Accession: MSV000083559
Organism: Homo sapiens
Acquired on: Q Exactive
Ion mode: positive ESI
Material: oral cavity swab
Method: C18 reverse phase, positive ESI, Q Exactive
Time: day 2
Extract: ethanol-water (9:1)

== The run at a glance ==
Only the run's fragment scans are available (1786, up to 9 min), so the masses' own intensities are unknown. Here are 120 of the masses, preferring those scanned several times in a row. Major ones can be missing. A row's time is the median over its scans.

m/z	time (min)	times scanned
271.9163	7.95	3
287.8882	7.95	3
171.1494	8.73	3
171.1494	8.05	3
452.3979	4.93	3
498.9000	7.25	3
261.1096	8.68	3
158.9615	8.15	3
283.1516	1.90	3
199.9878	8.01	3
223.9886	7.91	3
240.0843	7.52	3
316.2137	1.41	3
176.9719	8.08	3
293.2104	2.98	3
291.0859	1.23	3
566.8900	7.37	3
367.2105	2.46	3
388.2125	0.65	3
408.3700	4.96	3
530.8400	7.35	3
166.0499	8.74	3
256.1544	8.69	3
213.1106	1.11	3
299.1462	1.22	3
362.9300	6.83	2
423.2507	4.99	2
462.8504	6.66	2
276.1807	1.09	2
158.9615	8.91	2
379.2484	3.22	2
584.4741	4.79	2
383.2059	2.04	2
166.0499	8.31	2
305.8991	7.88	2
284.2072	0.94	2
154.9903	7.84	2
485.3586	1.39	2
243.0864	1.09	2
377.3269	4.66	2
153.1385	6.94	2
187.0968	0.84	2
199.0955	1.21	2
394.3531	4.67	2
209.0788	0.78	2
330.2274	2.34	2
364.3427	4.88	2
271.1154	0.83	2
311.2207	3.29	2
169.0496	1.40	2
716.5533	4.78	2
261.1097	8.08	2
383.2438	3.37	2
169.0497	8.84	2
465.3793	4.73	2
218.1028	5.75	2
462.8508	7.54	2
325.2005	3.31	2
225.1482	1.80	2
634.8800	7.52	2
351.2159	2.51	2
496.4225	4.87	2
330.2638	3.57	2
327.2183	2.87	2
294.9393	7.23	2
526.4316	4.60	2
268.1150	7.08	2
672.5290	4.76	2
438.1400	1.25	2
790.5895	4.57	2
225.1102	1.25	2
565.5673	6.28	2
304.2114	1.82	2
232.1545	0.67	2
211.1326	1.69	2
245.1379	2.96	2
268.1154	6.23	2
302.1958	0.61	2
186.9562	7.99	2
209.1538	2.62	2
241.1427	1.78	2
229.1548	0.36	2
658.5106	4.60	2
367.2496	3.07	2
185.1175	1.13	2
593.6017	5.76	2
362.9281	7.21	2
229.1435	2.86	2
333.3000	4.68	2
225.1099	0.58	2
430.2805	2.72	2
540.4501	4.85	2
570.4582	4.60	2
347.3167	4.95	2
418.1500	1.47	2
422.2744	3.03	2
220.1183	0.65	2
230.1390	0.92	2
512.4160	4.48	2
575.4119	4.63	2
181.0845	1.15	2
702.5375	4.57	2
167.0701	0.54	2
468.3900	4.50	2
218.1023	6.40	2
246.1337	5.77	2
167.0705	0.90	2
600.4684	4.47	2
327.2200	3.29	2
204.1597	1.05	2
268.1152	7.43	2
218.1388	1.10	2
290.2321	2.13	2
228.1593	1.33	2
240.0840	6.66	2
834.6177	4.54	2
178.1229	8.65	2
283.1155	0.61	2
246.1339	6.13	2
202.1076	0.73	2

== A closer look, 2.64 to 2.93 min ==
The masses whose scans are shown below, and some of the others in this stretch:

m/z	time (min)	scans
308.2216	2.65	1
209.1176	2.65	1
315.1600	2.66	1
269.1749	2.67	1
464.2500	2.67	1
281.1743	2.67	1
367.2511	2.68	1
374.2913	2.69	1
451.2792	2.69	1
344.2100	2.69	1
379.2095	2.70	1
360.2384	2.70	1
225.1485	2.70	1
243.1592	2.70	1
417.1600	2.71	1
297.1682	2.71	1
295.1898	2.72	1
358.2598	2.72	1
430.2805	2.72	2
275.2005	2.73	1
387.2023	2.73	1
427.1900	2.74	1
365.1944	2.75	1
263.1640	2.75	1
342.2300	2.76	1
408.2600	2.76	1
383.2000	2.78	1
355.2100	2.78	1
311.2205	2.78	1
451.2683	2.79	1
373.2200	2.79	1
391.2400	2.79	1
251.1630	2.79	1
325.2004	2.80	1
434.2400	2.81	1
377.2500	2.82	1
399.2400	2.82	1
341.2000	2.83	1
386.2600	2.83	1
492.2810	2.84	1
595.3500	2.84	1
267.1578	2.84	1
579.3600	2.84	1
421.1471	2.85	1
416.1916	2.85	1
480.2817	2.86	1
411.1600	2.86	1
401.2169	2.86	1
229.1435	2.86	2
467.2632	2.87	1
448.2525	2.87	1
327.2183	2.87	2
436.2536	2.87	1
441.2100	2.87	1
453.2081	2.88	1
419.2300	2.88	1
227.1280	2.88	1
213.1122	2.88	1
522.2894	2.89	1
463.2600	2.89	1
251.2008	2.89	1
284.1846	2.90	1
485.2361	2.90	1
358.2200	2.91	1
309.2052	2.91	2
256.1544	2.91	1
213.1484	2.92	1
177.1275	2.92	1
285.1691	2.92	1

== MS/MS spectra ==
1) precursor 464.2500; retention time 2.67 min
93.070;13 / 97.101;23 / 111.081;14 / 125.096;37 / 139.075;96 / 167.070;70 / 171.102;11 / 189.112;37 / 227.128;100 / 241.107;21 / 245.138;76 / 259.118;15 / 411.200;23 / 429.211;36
Ion formula probably C21H38NO10+.
Annotated peaks:
- 93.070 C7H9+
- 97.101 C7H13+
- 111.081 C7H11O+
- 125.096 C8H13O+
- 139.075 C8H11O2+
- 167.070 C9H11O3+
- 171.102 C9H15O3+
- 189.112 C9H17O4+
- 227.128 C12H19O4+
- 241.107 C12H17O5+
- 245.138 C12H21O5+
- 259.118 C12H19O6+
- 411.200 C21H31O8+ (loss of 2 H2O + NH3)
- 429.211 C21H33O9+ (loss of H2O + NH3)

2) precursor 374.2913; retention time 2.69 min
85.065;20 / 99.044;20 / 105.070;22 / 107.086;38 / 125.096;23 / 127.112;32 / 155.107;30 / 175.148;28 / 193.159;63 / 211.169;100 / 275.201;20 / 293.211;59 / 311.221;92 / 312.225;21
Ion formula probably C20H40NO5+. A better scan would help confirm this. Confidence 0.88.
Annotated peaks:
- 85.065 C5H9O+
- 99.044 C5H7O2+
- 105.070 C8H9+
- 107.086 C8H11+
- 125.096 C8H13O+
- 127.112 C8H15O+
- 155.107 C9H15O2+
- 175.148 C13H19+
- 193.159 C13H21O+
- 211.169 C13H23O2+
- 275.201 C18H27O2+
- 293.211 C18H29O3+
- 311.221 C18H31O4+

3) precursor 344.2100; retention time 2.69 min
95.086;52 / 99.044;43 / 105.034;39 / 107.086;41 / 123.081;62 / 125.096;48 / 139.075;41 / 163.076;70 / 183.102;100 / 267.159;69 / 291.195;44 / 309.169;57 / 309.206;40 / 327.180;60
Low-mass fragments fit 107.086 C8H11+, 95.086 C7H11+.

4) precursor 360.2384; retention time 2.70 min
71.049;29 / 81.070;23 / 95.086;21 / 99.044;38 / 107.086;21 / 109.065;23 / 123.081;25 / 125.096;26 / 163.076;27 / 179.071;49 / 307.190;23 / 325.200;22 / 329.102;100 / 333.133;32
Likely formula C18H30O6 ([M+NH4]+, ion C18H34NO6+). Confidence 0.93.
Annotated peaks:
- 71.049 C4H7O+
- 81.070 C6H9+
- 95.086 C7H11+
- 99.044 C5H7O2+
- 107.086 C8H11+
- 109.065 C7H9O+
- 123.081 C8H11O+
- 125.096 C8H13O+
- 163.076 C10H11O2+
- 179.071 C10H11O3+
- 307.190 C18H27O4+ (loss of 2 H2O + NH3)
- 325.200 C18H29O5+ (loss of H2O + NH3)

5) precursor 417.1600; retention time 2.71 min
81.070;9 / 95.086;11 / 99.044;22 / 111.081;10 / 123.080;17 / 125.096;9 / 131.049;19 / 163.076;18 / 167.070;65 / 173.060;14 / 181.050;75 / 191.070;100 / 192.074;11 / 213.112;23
Low-mass fragments fit 95.086 C7H11+, 81.070 C6H9+.

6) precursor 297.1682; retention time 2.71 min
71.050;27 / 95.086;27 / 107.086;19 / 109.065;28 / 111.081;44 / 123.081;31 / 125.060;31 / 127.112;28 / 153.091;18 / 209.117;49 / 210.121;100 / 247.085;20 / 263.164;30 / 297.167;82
Low-mass fragments fit 107.086 C8H11+, 95.086 C7H11+.

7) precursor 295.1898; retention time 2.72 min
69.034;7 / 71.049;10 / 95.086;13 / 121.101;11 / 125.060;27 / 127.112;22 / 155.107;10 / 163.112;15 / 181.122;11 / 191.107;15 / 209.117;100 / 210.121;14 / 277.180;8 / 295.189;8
Likely formula C17H26O4 ([M+H]+, ion C17H27O4+). Confidence 0.87.
Annotated peaks:
- 69.034 C4H5O+
- 71.049 C4H7O+
- 95.086 C7H11+
- 121.101 C9H13+
- 125.060 C7H9O2+
- 127.112 C8H15O+
- 155.107 C9H15O2+
- 163.112 C11H15O+
- 181.122 C11H17O2+
- 191.107 C12H15O2+
- 209.117 C12H17O3+ (loss of C5H10O)
- 277.180 C17H25O3+ (loss of H2O)
- 295.189 C17H27O4+ (precursor)

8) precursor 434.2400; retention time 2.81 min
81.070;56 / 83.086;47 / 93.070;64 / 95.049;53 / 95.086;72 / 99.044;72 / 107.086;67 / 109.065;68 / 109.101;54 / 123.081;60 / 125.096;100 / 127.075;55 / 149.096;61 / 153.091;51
Ion formula probably C20H36NO9+. A better scan would help confirm this. Confidence 0.75.
Annotated peaks:
- 81.070 C6H9+
- 83.086 C6H11+
- 93.070 C7H9+
- 95.049 C6H7O+
- 95.086 C7H11+
- 99.044 C5H7O2+
- 107.086 C8H11+
- 109.065 C7H9O+
- 109.101 C8H13+
- 123.081 C8H11O+
- 125.096 C8H13O+
- 127.075 C7H11O2+
- 149.096 C10H13O+
- 153.091 C9H13O2+

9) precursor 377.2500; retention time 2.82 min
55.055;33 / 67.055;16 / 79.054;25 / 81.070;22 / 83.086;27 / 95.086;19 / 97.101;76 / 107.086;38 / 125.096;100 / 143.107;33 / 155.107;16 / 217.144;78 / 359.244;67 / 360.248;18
Ion formula probably C19H37O7+.
Annotated peaks:
- 55.055 C4H7+
- 67.055 C5H7+
- 79.054 C6H7+
- 81.070 C6H9+
- 83.086 C6H11+
- 95.086 C7H11+
- 97.101 C7H13+
- 107.086 C8H11+
- 125.096 C8H13O+
- 143.107 C8H15O2+
- 155.107 C9H15O2+
- 217.144 C11H21O4+
- 359.244 C19H35O6+ (loss of H2O)

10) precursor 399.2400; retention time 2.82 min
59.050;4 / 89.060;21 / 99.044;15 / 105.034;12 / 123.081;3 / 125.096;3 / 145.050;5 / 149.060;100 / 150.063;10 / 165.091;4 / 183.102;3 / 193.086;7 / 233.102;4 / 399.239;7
Ion formula probably C21H35O7+. Confidence 0.57.
Annotated peaks:
- 89.060 C4H9O2+
- 99.044 C5H7O2+
- 105.034 C7H5O+
- 145.050 C6H9O4+
- 149.060 C9H9O2+
- 193.086 C11H13O3+
- 399.239 C21H35O7+ (precursor)
Structure candidates for C21H34O7 [M+H]+, most likely first:
- 0.46 CCCCOCCOCCOCCOCCOCCOC(=O)c1ccccc1
- 0.54 other

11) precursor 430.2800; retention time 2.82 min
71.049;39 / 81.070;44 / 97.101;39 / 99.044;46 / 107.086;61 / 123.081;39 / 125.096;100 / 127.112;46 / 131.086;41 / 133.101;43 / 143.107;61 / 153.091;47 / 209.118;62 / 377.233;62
Likely formula C22H36O7 ([M+NH4]+, ion C22H40NO7+). Confidence 0.86.
Annotated peaks:
- 71.049 C4H7O+
- 81.070 C6H9+
- 97.101 C7H13+
- 99.044 C5H7O2+
- 107.086 C8H11+
- 123.081 C8H11O+
- 125.096 C8H13O+
- 127.112 C8H15O+
- 131.086 C10H11+
- 133.101 C10H13+
- 143.107 C8H15O2+
- 153.091 C9H13O2+
- 209.118 C12H17O3+
- 377.233 C22H33O5+ (loss of 2 H2O + NH3)

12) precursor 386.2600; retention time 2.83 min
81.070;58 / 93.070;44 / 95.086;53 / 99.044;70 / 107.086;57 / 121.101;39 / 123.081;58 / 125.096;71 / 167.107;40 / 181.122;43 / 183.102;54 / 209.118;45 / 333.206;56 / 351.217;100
Low-mass fragments fit 121.101 C9H13+, 107.086 C8H11+, 95.086 C7H11+, 93.070 C7H9+, 81.070 C6H9+.

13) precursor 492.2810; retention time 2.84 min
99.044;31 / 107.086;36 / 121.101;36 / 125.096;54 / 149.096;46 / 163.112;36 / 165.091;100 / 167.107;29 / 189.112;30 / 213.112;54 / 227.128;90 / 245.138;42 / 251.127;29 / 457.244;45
Likely formula C23H38O10 ([M+NH4]+, ion C23H42NO10+). Confidence 0.90.
Annotated peaks:
- 99.044 C5H7O2+
- 107.086 C8H11+
- 121.101 C9H13+
- 125.096 C8H13O+
- 149.096 C10H13O+
- 163.112 C11H15O+
- 165.091 C10H13O2+
- 167.107 C10H15O2+
- 189.112 C9H17O4+
- 213.112 C11H17O4+
- 227.128 C12H19O4+
- 245.138 C12H21O5+
- 251.127 C14H19O4+
- 457.244 C23H37O9+ (loss of H2O + NH3)

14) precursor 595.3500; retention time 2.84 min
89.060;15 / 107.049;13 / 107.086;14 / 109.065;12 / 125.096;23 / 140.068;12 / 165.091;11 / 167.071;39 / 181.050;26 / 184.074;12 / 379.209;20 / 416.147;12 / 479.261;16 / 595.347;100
Low-mass fragments fit 107.086 C8H11+, 89.060 C4H9O2+. Commonly read as 89.060 (polyethylene glycol unit), though other structures fit. Ranked ion formulas (unconfirmed): C32H51O10+, score 0.17.

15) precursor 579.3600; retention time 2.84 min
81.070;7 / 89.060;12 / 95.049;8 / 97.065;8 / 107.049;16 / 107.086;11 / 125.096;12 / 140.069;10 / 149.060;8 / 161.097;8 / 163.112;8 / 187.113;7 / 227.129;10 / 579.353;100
Low-mass fragments fit 107.086 C8H11+, 89.060 C4H9O2+, 81.070 C6H9+. Commonly read as 89.060 (polyethylene glycol unit), though other structures fit.

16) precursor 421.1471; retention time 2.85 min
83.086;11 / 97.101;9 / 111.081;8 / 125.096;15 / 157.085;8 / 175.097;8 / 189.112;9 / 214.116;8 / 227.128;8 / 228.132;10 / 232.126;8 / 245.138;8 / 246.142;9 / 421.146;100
Likely formula C19H26O9 ([M+Na]+, ion C19H26NaO9+). This ion alone may not settle the call. Confidence 0.82.
Annotated peaks:
- 83.086 C6H11+
- 97.101 C7H13+
- 111.081 C7H11O+
- 125.096 C8H13O+
- 157.085 C6H14NaO3+
- 175.097 C8H15O4+
- 189.112 C9H17O4+
- 227.128 C12H19O4+
- 232.126 C18H16+•
- 245.138 C12H21O5+
- 421.146 C19H26NaO9+ (precursor)

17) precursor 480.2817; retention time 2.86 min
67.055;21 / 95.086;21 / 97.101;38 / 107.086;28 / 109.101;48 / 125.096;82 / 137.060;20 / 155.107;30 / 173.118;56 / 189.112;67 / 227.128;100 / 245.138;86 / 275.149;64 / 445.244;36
Ion formula probably C22H42NO10+.
Annotated peaks:
- 67.055 C5H7+
- 95.086 C7H11+
- 97.101 C7H13+
- 107.086 C8H11+
- 109.101 C8H13+
- 125.096 C8H13O+
- 137.060 C8H9O2+
- 155.107 C9H15O2+
- 173.118 C9H17O3+
- 189.112 C9H17O4+
- 227.128 C12H19O4+
- 245.138 C12H21O5+
- 275.149 C13H23O6+
- 445.244 C22H37O9+ (loss of H2O + NH3)

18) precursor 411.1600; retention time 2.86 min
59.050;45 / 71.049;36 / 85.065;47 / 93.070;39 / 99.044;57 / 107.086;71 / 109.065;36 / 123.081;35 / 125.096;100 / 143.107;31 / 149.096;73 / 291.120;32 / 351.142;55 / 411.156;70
Low-mass fragments fit 107.086 C8H11+, 93.070 C7H9+, 59.050 C3H7O+. Ranked ion formulas (unconfirmed): C15H27N2O11+, score 0.19.

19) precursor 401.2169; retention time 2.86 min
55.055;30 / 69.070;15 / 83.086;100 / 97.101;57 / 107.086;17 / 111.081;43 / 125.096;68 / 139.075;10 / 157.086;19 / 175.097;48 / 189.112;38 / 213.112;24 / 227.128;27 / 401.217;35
Ion formula probably C20H33O8+. Confidence 0.70.
Annotated peaks:
- 55.055 C4H7+
- 69.070 C5H9+
- 83.086 C6H11+
- 97.101 C7H13+
- 107.086 C8H11+
- 111.081 C7H11O+
- 125.096 C8H13O+
- 139.075 C8H11O2+
- 157.086 C8H13O3+
- 175.097 C8H15O4+
- 189.112 C9H17O4+
- 213.112 C11H17O4+
- 227.128 C12H19O4+
- 401.217 C20H33O8+ (precursor)

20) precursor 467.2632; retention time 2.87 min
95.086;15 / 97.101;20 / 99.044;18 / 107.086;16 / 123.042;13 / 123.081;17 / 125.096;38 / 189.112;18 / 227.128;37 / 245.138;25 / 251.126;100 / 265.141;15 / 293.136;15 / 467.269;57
Low-mass fragments fit 107.086 C8H11+, 97.101 C7H13+, 95.086 C7H11+.

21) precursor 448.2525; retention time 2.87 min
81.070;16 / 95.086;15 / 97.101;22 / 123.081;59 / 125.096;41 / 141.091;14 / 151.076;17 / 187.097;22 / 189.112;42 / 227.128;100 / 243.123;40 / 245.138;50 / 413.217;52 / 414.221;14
Ion formula probably C21H38NO9+.
Annotated peaks:
- 81.070 C6H9+
- 95.086 C7H11+
- 97.101 C7H13+
- 123.081 C8H11O+
- 125.096 C8H13O+
- 141.091 C8H13O2+
- 151.076 C9H11O2+
- 187.097 C9H15O4+
- 189.112 C9H17O4+
- 227.128 C12H19O4+
- 243.123 C12H19O5+
- 245.138 C12H21O5+
- 413.217 C21H33O8+ (loss of H2O + NH3)

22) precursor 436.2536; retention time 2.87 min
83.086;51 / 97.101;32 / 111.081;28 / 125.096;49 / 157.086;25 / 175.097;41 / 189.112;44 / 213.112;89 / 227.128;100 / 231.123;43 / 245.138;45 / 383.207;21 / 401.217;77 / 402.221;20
Ion formula probably C20H38NO9+.
Annotated peaks:
- 83.086 C6H11+
- 97.101 C7H13+
- 111.081 C7H11O+
- 125.096 C8H13O+
- 157.086 C8H13O3+
- 175.097 C8H15O4+
- 189.112 C9H17O4+
- 213.112 C11H17O4+
- 227.128 C12H19O4+
- 231.123 C11H19O5+
- 245.138 C12H21O5+
- 383.207 C20H31O7+ (loss of 2 H2O + NH3)
- 401.217 C20H33O8+ (loss of H2O + NH3)

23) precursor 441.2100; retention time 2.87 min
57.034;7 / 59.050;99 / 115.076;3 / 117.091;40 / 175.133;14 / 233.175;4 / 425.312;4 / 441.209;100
Likely formula C20H34O9 ([M+Na]+, ion C20H34NaO9+). Confidence 0.86.
Annotated peaks:
- 57.034 C3H5O+
- 59.050 C3H7O+
- 117.091 C6H13O2+
- 175.133 C9H19O3+
- 441.209 C20H34NaO9+ (precursor)

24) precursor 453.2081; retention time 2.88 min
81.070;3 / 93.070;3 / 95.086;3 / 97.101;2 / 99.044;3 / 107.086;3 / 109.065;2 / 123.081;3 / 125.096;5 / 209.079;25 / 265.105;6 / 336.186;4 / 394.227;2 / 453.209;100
Likely formula C21H34O9 ([M+Na]+, ion C21H34NaO9+). Confidence 0.84.
Annotated peaks:
- 81.070 C6H9+
- 93.070 C7H9+
- 95.086 C7H11+
- 97.101 C7H13+
- 99.044 C5H7O2+
- 107.086 C8H11+
- 109.065 C7H9O+
- 123.081 C8H11O+
- 125.096 C8H13O+
- 209.079 C9H14NaO4+
- 265.105 C12H18NaO5+
- 453.209 C21H34NaO9+ (precursor)

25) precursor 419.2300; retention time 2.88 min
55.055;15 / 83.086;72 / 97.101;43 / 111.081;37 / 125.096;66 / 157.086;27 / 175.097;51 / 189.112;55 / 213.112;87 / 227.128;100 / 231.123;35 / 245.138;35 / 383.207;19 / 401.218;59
Elutes with scan 23, and the two masses fit one molecule, C20H34O9, as [M+Na]+ there and [M+H]+ here. So this ion is probably C20H35O9+.
Annotated peaks:
- 55.055 C4H7+
- 83.086 C6H11+
- 97.101 C7H13+
- 111.081 C7H11O+
- 125.096 C8H13O+
- 157.086 C8H13O3+
- 175.097 C8H15O4+
- 189.112 C9H17O4+
- 213.112 C11H17O4+
- 227.128 C12H19O4+
- 231.123 C11H19O5+
- 245.138 C12H21O5+
- 383.207 C20H31O7+ (loss of 2 H2O)
- 401.218 C20H33O8+ (loss of H2O)

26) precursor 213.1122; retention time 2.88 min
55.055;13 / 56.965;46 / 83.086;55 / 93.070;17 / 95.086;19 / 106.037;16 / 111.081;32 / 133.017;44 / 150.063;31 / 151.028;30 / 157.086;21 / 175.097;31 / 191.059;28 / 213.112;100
Ion formula probably C11H17O4+. Confidence 0.65.
Annotated peaks:
- 55.055 C4H7+
- 83.086 C6H11+
- 93.070 C7H9+
- 95.086 C7H11+
- 111.081 C7H11O+
- 157.086 C8H13O3+ (loss of C3H4O)
- 175.097 C8H15O4+ (loss of C3H2)
- 213.112 C11H17O4+ (precursor)

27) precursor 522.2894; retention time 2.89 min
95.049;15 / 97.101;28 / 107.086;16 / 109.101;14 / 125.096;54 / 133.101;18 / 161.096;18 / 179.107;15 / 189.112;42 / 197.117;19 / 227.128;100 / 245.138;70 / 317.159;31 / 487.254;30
Ion formula probably C24H44NO11+.
Annotated peaks:
- 95.049 C6H7O+
- 97.101 C7H13+
- 107.086 C8H11+
- 109.101 C8H13+
- 125.096 C8H13O+
- 133.101 C10H13+
- 161.096 C11H13O+
- 179.107 C11H15O2+
- 189.112 C9H17O4+
- 197.117 C11H17O3+
- 227.128 C12H19O4+
- 245.138 C12H21O5+
- 317.159 C15H25O7+
- 487.254 C24H39O10+ (loss of H2O + NH3)

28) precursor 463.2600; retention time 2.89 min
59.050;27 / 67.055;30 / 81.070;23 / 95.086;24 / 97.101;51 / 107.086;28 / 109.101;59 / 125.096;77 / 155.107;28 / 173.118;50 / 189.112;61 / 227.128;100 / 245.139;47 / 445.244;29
Low-mass fragments fit 109.101 C8H13+, 107.086 C8H11+, 97.101 C7H13+, 95.086 C7H11+, 81.070 C6H9+, 67.055 C5H7+, 59.050 C3H7O+.

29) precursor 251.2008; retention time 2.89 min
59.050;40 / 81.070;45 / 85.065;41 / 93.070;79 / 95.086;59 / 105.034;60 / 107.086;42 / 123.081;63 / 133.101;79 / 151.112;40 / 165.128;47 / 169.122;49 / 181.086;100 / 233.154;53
The ion is C16H27O2+. Confidence 1.00.
Annotated peaks:
- 59.050 C3H7O+
- 81.070 C6H9+
- 85.065 C5H9O+
- 93.070 C7H9+
- 95.086 C7H11+
- 105.034 C7H5O+
- 107.086 C8H11+
- 123.081 C8H11O+
- 133.101 C10H13+
- 151.112 C10H15O+
- 165.128 C11H17O+ (loss of C5H10O)
- 169.122 C10H17O2+ (loss of C6H10)

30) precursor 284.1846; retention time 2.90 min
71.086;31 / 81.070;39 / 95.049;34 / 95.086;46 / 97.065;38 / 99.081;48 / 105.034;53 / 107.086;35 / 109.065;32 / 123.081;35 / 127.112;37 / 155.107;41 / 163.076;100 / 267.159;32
Ion formula probably C15H26NO4+. Confidence 0.87.
Annotated peaks:
- 71.086 C5H11+
- 81.070 C6H9+
- 95.049 C6H7O+
- 95.086 C7H11+
- 97.065 C6H9O+
- 99.081 C6H11O+
- 105.034 C7H5O+
- 107.086 C8H11+
- 109.065 C7H9O+
- 123.081 C8H11O+
- 127.112 C8H15O+
- 155.107 C9H15O2+
- 267.159 C15H23O4+ (loss of NH3)

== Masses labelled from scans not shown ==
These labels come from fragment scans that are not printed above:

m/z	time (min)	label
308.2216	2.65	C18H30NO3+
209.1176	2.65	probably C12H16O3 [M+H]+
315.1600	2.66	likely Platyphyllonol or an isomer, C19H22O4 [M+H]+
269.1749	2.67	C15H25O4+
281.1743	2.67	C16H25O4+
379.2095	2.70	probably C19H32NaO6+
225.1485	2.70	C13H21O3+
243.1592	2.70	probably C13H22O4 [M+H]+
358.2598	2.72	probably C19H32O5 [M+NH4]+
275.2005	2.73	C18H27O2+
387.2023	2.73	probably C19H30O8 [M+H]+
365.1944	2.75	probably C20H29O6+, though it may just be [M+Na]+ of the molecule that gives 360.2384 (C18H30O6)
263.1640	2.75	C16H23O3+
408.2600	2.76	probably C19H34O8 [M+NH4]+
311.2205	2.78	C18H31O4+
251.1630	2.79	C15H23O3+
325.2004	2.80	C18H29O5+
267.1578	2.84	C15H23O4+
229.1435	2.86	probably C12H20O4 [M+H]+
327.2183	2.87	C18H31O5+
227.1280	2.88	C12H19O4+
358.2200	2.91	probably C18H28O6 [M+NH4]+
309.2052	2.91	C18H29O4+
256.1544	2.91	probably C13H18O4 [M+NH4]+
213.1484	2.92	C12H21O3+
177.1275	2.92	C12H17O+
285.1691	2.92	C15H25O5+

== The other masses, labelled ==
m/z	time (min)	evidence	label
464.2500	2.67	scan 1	tentatively C21H38NO10+
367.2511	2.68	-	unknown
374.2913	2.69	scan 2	tentatively C20H40NO5+
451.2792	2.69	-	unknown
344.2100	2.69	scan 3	unknown
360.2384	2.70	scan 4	probably C18H30O6 [M+NH4]+
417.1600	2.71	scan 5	unknown
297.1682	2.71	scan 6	unknown
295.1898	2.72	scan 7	probably C17H26O4 [M+H]+
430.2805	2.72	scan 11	probably C22H36O7 [M+NH4]+
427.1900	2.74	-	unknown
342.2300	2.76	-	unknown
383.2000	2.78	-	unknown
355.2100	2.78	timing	probably [M+H-2H2O]+ of the molecule that gives 408.2600 (C19H34O8)
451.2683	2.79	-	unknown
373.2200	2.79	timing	probably [M+H-H2O]+ of the molecule that gives 408.2600 (C19H34O8)
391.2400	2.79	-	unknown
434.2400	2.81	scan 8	tentatively C20H36NO9+
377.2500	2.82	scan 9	tentatively C19H37O7+
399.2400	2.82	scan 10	tentatively C21H35O7+
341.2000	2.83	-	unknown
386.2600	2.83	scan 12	unknown
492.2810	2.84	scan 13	probably C23H38O10 [M+NH4]+
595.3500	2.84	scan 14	unknown
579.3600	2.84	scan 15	unknown
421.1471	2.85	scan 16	probably C19H26O9 [M+Na]+
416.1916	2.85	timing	probably [M+NH4]+ of the molecule that gives 421.1471 (C19H26O9)
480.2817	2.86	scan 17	tentatively C22H42NO10+
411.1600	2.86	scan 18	unknown
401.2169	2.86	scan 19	tentatively C20H33O8+
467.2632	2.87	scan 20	unknown
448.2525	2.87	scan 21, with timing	probably [M+NH4]+ of the molecule that gives 453.2081 (C21H34O9)
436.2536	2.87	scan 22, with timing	probably [M+NH4]+ of the molecule that gives 441.2100 (C20H34O9)
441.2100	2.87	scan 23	probably C20H34O9 [M+Na]+
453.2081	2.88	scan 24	probably C21H34O9 [M+Na]+
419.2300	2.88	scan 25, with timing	probably [M+H]+ of the molecule that gives 441.2100 (C20H34O9)
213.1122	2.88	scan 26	tentatively C11H17O4+
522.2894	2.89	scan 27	tentatively C24H44NO11+
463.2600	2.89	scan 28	unknown
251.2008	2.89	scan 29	C16H27O2+
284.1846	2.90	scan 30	tentatively C15H26NO4+
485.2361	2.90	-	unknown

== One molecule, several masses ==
- At 2.76 min, 3 masses probably come from one molecule, C19H34O8: 408.2600 [M+NH4]+, 373.2200 [M+H-H2O]+ and 355.2100 [M+H-2H2O]+.
- At 2.85 min, 2 masses probably come from one molecule, C19H26O9: 421.1471 [M+Na]+ and 416.1916 [M+NH4]+.
- At 2.87 min, 3 masses probably come from one molecule, C20H34O9: 441.2100 [M+Na]+, 419.2300 [M+H]+ and 436.2536 [M+NH4]+.
- At 2.88 min, 2 masses probably come from one molecule, C21H34O9: 453.2081 [M+Na]+ and 448.2525 [M+NH4]+.